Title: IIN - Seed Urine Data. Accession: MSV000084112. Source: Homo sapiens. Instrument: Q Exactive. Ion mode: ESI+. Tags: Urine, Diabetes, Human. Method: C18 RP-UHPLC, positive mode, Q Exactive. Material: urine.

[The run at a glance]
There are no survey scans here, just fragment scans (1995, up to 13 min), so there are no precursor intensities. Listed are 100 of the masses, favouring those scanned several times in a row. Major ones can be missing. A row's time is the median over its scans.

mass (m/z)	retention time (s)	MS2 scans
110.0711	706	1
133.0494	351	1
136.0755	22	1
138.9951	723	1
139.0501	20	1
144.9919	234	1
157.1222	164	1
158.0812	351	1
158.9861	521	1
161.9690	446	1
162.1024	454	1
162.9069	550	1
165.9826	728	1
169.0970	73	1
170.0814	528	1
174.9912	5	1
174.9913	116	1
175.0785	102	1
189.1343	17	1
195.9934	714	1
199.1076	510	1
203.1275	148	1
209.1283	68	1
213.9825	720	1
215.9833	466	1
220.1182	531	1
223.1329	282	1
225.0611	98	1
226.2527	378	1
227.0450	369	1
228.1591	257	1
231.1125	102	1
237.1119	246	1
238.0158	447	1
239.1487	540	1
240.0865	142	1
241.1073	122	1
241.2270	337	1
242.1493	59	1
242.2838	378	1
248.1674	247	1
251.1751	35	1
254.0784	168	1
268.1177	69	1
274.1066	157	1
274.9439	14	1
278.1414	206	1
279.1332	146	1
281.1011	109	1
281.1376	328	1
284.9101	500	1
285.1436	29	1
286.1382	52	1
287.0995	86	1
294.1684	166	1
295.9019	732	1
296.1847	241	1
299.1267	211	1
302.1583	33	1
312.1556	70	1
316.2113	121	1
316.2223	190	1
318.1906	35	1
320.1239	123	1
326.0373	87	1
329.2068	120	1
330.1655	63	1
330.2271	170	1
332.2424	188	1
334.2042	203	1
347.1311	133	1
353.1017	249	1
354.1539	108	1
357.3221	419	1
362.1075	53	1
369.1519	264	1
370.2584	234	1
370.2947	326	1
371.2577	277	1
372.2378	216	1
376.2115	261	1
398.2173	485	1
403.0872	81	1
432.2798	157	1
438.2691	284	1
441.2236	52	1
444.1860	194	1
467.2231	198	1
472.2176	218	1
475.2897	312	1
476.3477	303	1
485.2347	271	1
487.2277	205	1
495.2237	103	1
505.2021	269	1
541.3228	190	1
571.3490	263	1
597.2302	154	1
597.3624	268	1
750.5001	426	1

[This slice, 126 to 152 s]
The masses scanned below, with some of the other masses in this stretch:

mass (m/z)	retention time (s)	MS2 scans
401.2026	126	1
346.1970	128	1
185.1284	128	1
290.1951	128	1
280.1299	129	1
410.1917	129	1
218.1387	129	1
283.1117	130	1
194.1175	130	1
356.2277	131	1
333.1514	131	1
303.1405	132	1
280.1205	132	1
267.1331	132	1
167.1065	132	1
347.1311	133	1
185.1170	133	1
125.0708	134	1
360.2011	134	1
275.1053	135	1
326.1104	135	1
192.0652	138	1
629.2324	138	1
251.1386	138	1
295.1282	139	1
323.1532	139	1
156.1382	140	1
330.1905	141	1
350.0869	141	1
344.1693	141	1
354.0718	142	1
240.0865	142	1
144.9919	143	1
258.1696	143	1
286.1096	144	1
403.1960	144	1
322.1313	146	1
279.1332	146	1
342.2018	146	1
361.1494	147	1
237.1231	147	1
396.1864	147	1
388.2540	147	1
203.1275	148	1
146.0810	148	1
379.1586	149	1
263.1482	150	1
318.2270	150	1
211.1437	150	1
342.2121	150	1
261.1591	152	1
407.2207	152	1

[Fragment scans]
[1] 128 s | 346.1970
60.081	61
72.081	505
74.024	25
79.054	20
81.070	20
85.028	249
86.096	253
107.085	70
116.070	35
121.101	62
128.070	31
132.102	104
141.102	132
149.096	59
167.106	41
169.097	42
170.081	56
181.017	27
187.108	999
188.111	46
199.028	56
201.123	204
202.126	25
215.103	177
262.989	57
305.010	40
Fragments: 187.108 C8H15N2O3+, 86.096 C5H12N+, 85.028 C4H5O2+, 72.081 C4H10N+. [M+H]+ of C15H27N3O6; a weak lead is Asp-Val-Leu, CC(C)CC(NC(=O)C(NC(=O)C(N)CC(=O)O)C(C)C)C(=O)O or something close to it.

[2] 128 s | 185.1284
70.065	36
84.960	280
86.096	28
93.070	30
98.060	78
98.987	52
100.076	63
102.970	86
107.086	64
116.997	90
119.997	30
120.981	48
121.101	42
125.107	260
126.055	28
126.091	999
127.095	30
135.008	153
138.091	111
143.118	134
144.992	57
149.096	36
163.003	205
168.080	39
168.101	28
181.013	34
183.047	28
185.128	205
Fragments: 143.118 C7H15N2O+, 138.091 C8H12NO+, 126.091 C7H12NO+, 125.107 C7H13N2+. C9H17N2O2+; most likely C9H16N2O2 as [M+H]+. No structure assigned.
Candidates for C9H16N2O2 [M+H]+, with the chance of each:
- N-[3-(2-oxopyrrolidin-1-yl)propyl]acetamide, CC(=O)NCCCN1CCCC1=O 0.46
- other 0.54

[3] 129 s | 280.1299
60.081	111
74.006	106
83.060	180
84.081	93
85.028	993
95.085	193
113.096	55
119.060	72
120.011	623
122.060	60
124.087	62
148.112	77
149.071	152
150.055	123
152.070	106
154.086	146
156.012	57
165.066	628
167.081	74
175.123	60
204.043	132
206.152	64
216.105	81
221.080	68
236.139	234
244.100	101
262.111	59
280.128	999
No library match. No formula scored well. Neutral losses: CO2 to 236.139. Low-mass fragments fit 154.086 C8H12NO2+, 95.085 C7H11+, 85.028 C4H5O2+, 83.060 C4H7N2+, 60.081 C3H10N+. Possible markers: 85.028 (the acylcarnitine marker).

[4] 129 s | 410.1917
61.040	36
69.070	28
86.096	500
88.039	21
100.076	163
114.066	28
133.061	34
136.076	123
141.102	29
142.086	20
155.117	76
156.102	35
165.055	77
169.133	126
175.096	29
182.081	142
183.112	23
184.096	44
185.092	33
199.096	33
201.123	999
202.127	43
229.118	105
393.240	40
Fragment formulas: 201.123 C9H17N2O3+, 86.096 C5H12N+. [M+H]+ of C19H27N3O7; a weak lead is Asp-Ile-Tyr, CCC(C)C(NC(=O)C(N)CC(=O)O)C(=O)NC(Cc1ccc(O)cc1)C(=O)O or something close to it. Class: Polypeptides.
Candidates for C19H27N3O7 [M+H]+, with the chance of each:
- Asp-Ile-Tyr, CCC(C)C(NC(=O)C(N)CC(=O)O)C(=O)NC(Cc1ccc(O)cc1)C(=O)O 0.32
- Asp-Leu-Tyr, CC(C)CC(NC(=O)C(N)CC(=O)O)C(=O)NC(Cc1ccc(O)cc1)C(=O)O 0.08
- other 0.60

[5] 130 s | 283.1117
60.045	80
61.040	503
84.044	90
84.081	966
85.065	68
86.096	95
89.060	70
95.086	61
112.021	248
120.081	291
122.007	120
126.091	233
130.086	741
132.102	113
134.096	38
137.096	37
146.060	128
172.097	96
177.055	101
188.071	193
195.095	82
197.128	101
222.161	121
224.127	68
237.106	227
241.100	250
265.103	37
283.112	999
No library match. Candidate ion formulas, none certain: C13H19N2O3S+ 0.64. If right, neutral C13H18N2O3S, [M+H]+. Neutral losses: CH2O2 to 237.106. Low-mass fragments fit 132.102 C6H14NO2+, 130.086 C6H12NO2+, 126.091 C7H12NO+, 120.081 C8H10N+, 84.081 C5H10N+. Possible markers: 120.081 (phenylalanine immonium), 84.081 (lysine or pipecolate immonium).

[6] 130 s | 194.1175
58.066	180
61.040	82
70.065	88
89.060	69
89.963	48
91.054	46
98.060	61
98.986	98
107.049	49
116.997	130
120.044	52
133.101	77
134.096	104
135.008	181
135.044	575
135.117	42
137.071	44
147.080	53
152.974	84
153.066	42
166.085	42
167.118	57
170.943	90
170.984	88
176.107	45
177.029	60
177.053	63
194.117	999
C11H16NO2+; most likely C11H15NO2 as [M+H]+. No structure assigned.

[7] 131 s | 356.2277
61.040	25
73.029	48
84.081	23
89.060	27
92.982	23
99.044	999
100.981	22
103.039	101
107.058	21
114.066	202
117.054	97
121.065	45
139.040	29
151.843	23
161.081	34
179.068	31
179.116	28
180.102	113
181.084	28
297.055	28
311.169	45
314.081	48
Peaks explained: 180.102 C10H14NO2+, 121.065 C8H9O+, 117.054 C5H9O3+, 103.039 C4H7O3+, 99.044 C5H7O2+, 73.029 C3H5O2+. Ion formula probably C15H34NO8+.

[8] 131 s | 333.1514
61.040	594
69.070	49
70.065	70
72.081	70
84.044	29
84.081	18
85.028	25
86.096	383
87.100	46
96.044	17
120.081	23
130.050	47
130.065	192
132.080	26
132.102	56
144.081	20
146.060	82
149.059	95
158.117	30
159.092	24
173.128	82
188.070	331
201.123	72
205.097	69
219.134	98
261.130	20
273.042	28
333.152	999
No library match. No formula scored well. Low-mass fragments fit 173.128 C8H17N2O2+, 130.065 C9H8N+, 86.096 C5H12N+, 72.081 C4H10N+, 70.065 C4H8N+. Possible markers: 130.065 (indole methylene), 86.096 (leucine or isoleucine immonium).

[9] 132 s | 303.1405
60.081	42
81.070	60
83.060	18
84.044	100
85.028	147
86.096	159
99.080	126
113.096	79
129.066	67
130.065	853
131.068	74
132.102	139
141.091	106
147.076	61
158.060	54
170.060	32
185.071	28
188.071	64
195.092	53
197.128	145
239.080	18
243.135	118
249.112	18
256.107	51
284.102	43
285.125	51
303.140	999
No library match. No formula scored well. Low-mass fragments fit 141.091 C8H13O2+, 99.080 C6H11O+, 86.096 C5H12N+, 85.028 C4H5O2+, 84.044 C4H6NO+. Possible markers: 86.096 (leucine or isoleucine immonium), 85.028 (the acylcarnitine marker).

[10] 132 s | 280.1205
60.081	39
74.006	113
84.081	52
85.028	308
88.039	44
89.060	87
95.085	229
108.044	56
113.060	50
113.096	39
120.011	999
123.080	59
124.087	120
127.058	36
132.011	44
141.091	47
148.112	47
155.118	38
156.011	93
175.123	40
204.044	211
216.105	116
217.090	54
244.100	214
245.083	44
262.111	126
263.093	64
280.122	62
C11H22NO5S+; most likely C11H21NO5S as [M+H]+. No structure assigned. Class: Carboxylic acids and derivatives.
Candidates for C11H21NO5S [M+H]+, with the chance of each:
- CCCCCC(O)C(SCC(N)C(=O)O)C(=O)O (in silico) 0.15
- other 0.85

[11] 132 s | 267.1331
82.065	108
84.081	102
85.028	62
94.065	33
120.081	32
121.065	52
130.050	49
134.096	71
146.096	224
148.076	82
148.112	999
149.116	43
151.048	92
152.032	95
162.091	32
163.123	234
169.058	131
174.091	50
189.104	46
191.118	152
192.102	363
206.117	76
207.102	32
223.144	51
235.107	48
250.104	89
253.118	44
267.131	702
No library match. Candidate ion formulas, none certain: C13H19N2O4+ 0.89. If right, neutral C13H18N2O4, [M+H]+. Neutral losses: C2H5NO2 to 192.102. Low-mass fragments fit 163.123 C10H15N2+, 148.112 C10H14N+, 146.096 C10H12N+, 84.081 C5H10N+, 82.065 C5H8N+.

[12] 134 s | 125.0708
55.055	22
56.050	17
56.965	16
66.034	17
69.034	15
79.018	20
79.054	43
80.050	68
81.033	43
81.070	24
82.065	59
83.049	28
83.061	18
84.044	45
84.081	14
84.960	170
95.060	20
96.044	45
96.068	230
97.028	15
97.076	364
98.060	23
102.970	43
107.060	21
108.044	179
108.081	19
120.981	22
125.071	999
Assigned ions: 108.044 C6H6NO+, 97.076 C5H9N2+, 82.065 C5H8N+, 80.050 C5H6N+. C6H9N2O+; most likely C6H8N2O as [M+H]+. No structure assigned.

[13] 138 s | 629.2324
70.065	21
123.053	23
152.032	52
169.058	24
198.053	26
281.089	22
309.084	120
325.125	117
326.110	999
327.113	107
Ion formula probably C30H34N6NaO8+. This ion alone may not settle the call.

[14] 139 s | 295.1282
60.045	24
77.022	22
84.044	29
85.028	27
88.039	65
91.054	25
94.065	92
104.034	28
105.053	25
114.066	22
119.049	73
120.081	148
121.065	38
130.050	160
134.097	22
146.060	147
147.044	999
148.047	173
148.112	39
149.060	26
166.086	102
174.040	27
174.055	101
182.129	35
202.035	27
C14H19N2O5+; most likely C14H18N2O5 as [M+H]+. No structure assigned. Class: Carboxylic acids and derivatives.

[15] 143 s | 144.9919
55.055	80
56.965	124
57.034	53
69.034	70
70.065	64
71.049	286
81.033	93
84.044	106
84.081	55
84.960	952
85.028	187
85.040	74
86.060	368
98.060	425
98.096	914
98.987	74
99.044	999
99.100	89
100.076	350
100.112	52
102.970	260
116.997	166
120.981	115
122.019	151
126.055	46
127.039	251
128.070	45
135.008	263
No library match. No formula scored well. Neutral losses: CO to 116.997.

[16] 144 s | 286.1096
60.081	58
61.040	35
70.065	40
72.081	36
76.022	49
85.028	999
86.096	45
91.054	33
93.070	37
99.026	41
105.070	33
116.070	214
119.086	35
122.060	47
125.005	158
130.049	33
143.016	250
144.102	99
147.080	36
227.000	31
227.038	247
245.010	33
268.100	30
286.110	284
Assigned ions: 143.016 C6H7O2S+, 85.028 C4H5O2+. C13H20NO4S+; most likely C13H19NO4S as [M+H]+. No structure assigned.

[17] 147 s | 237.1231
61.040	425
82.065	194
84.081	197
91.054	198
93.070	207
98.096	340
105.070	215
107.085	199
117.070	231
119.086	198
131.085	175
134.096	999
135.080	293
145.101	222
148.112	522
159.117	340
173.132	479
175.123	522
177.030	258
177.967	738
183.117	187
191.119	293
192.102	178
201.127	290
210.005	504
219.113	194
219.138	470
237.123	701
C12H17N2O3+; most likely C12H16N2O3 as [M+H]+. No structure assigned.

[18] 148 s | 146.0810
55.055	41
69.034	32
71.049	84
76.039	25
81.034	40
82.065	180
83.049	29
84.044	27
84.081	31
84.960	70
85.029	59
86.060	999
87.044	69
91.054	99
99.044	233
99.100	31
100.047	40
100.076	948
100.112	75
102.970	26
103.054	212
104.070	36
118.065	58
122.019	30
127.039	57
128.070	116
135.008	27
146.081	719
C6H12NO3+; most likely C6H11NO3 as [M+H]+. No structure assigned.

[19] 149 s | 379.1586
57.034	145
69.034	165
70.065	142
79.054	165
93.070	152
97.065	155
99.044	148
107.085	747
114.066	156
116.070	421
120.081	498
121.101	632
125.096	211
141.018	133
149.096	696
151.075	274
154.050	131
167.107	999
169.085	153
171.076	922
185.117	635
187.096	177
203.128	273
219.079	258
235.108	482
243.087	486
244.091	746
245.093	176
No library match. No formula scored well. Neutral losses: C6H8O6 to 203.128. Low-mass fragments fit 171.076 C7H11N2O3+, 149.096 C10H13O+, 121.101 C9H13+, 120.081 C8H10N+, 107.085 C8H11+. Possible markers: 120.081 (phenylalanine immonium).

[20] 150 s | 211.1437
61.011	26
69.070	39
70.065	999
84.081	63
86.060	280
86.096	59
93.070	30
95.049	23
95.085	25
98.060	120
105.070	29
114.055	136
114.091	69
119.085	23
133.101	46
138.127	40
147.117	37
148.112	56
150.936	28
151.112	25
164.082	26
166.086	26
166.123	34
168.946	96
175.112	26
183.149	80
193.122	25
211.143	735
[M+H]+ of C11H18N2O2; a weak lead is Cyclo(proline-leucine), CC(C)CC1NC(=O)C2CCCN2C1=O or something close to it.

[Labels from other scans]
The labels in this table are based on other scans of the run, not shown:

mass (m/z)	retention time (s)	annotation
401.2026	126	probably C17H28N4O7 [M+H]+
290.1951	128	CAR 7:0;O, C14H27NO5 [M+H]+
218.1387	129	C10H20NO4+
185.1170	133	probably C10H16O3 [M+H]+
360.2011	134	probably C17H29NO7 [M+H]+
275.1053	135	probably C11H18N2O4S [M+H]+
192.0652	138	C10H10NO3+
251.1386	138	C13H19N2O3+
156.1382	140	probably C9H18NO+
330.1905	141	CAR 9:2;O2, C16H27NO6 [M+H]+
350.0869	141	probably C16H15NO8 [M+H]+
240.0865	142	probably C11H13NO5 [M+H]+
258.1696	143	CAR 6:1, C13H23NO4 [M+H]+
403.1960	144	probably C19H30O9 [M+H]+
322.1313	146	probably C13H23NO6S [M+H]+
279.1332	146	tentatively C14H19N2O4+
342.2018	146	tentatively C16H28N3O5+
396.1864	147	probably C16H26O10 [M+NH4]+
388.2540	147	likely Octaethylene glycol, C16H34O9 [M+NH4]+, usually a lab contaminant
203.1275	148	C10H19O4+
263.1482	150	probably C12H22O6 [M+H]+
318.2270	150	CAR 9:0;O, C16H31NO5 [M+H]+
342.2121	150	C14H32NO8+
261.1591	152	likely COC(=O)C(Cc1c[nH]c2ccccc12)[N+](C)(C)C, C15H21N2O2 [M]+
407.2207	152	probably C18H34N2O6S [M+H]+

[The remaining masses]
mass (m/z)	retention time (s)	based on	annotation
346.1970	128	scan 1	tentatively Asp-Val-Leu or an isomer, C15H27N3O6 [M+H]+
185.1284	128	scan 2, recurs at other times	probably C9H16N2O2 [M+H]+ (perhaps background, or a peak's tail)
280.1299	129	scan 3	not assigned
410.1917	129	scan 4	tentatively Asp-Ile-Tyr or an isomer, C19H27N3O7 [M+H]+
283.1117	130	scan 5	not assigned
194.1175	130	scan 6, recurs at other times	probably C11H15NO2 [M+H]+ (perhaps background, or a peak's tail)
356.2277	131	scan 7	tentatively C15H34NO8+
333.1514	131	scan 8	not assigned
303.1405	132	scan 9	not assigned
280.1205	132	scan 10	probably C11H21NO5S [M+H]+
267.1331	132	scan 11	not assigned
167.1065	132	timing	probably [M+H-H2O]+ of the molecule that gives 185.1170 (C10H16O3)
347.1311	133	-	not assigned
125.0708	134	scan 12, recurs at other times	probably C6H8N2O [M+H]+ (perhaps background, or a peak's tail)
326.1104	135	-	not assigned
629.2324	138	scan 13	tentatively C30H34N6NaO8+
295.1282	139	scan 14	probably C14H18N2O5 [M+H]+
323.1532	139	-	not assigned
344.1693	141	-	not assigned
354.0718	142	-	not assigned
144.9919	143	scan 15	not assigned
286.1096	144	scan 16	probably C13H19NO4S [M+H]+
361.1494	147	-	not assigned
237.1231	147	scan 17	probably C12H16N2O3 [M+H]+
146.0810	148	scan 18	probably C6H11NO3 [M+H]+
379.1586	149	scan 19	not assigned
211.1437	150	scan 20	tentatively Cyclo(proline-leucine) or an isomer, C11H18N2O2 [M+H]+

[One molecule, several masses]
- At 133 s, 2 masses probably come from one molecule, C10H16O3: 185.1170 [M+H]+ and 167.1065 [M+H-H2O]+.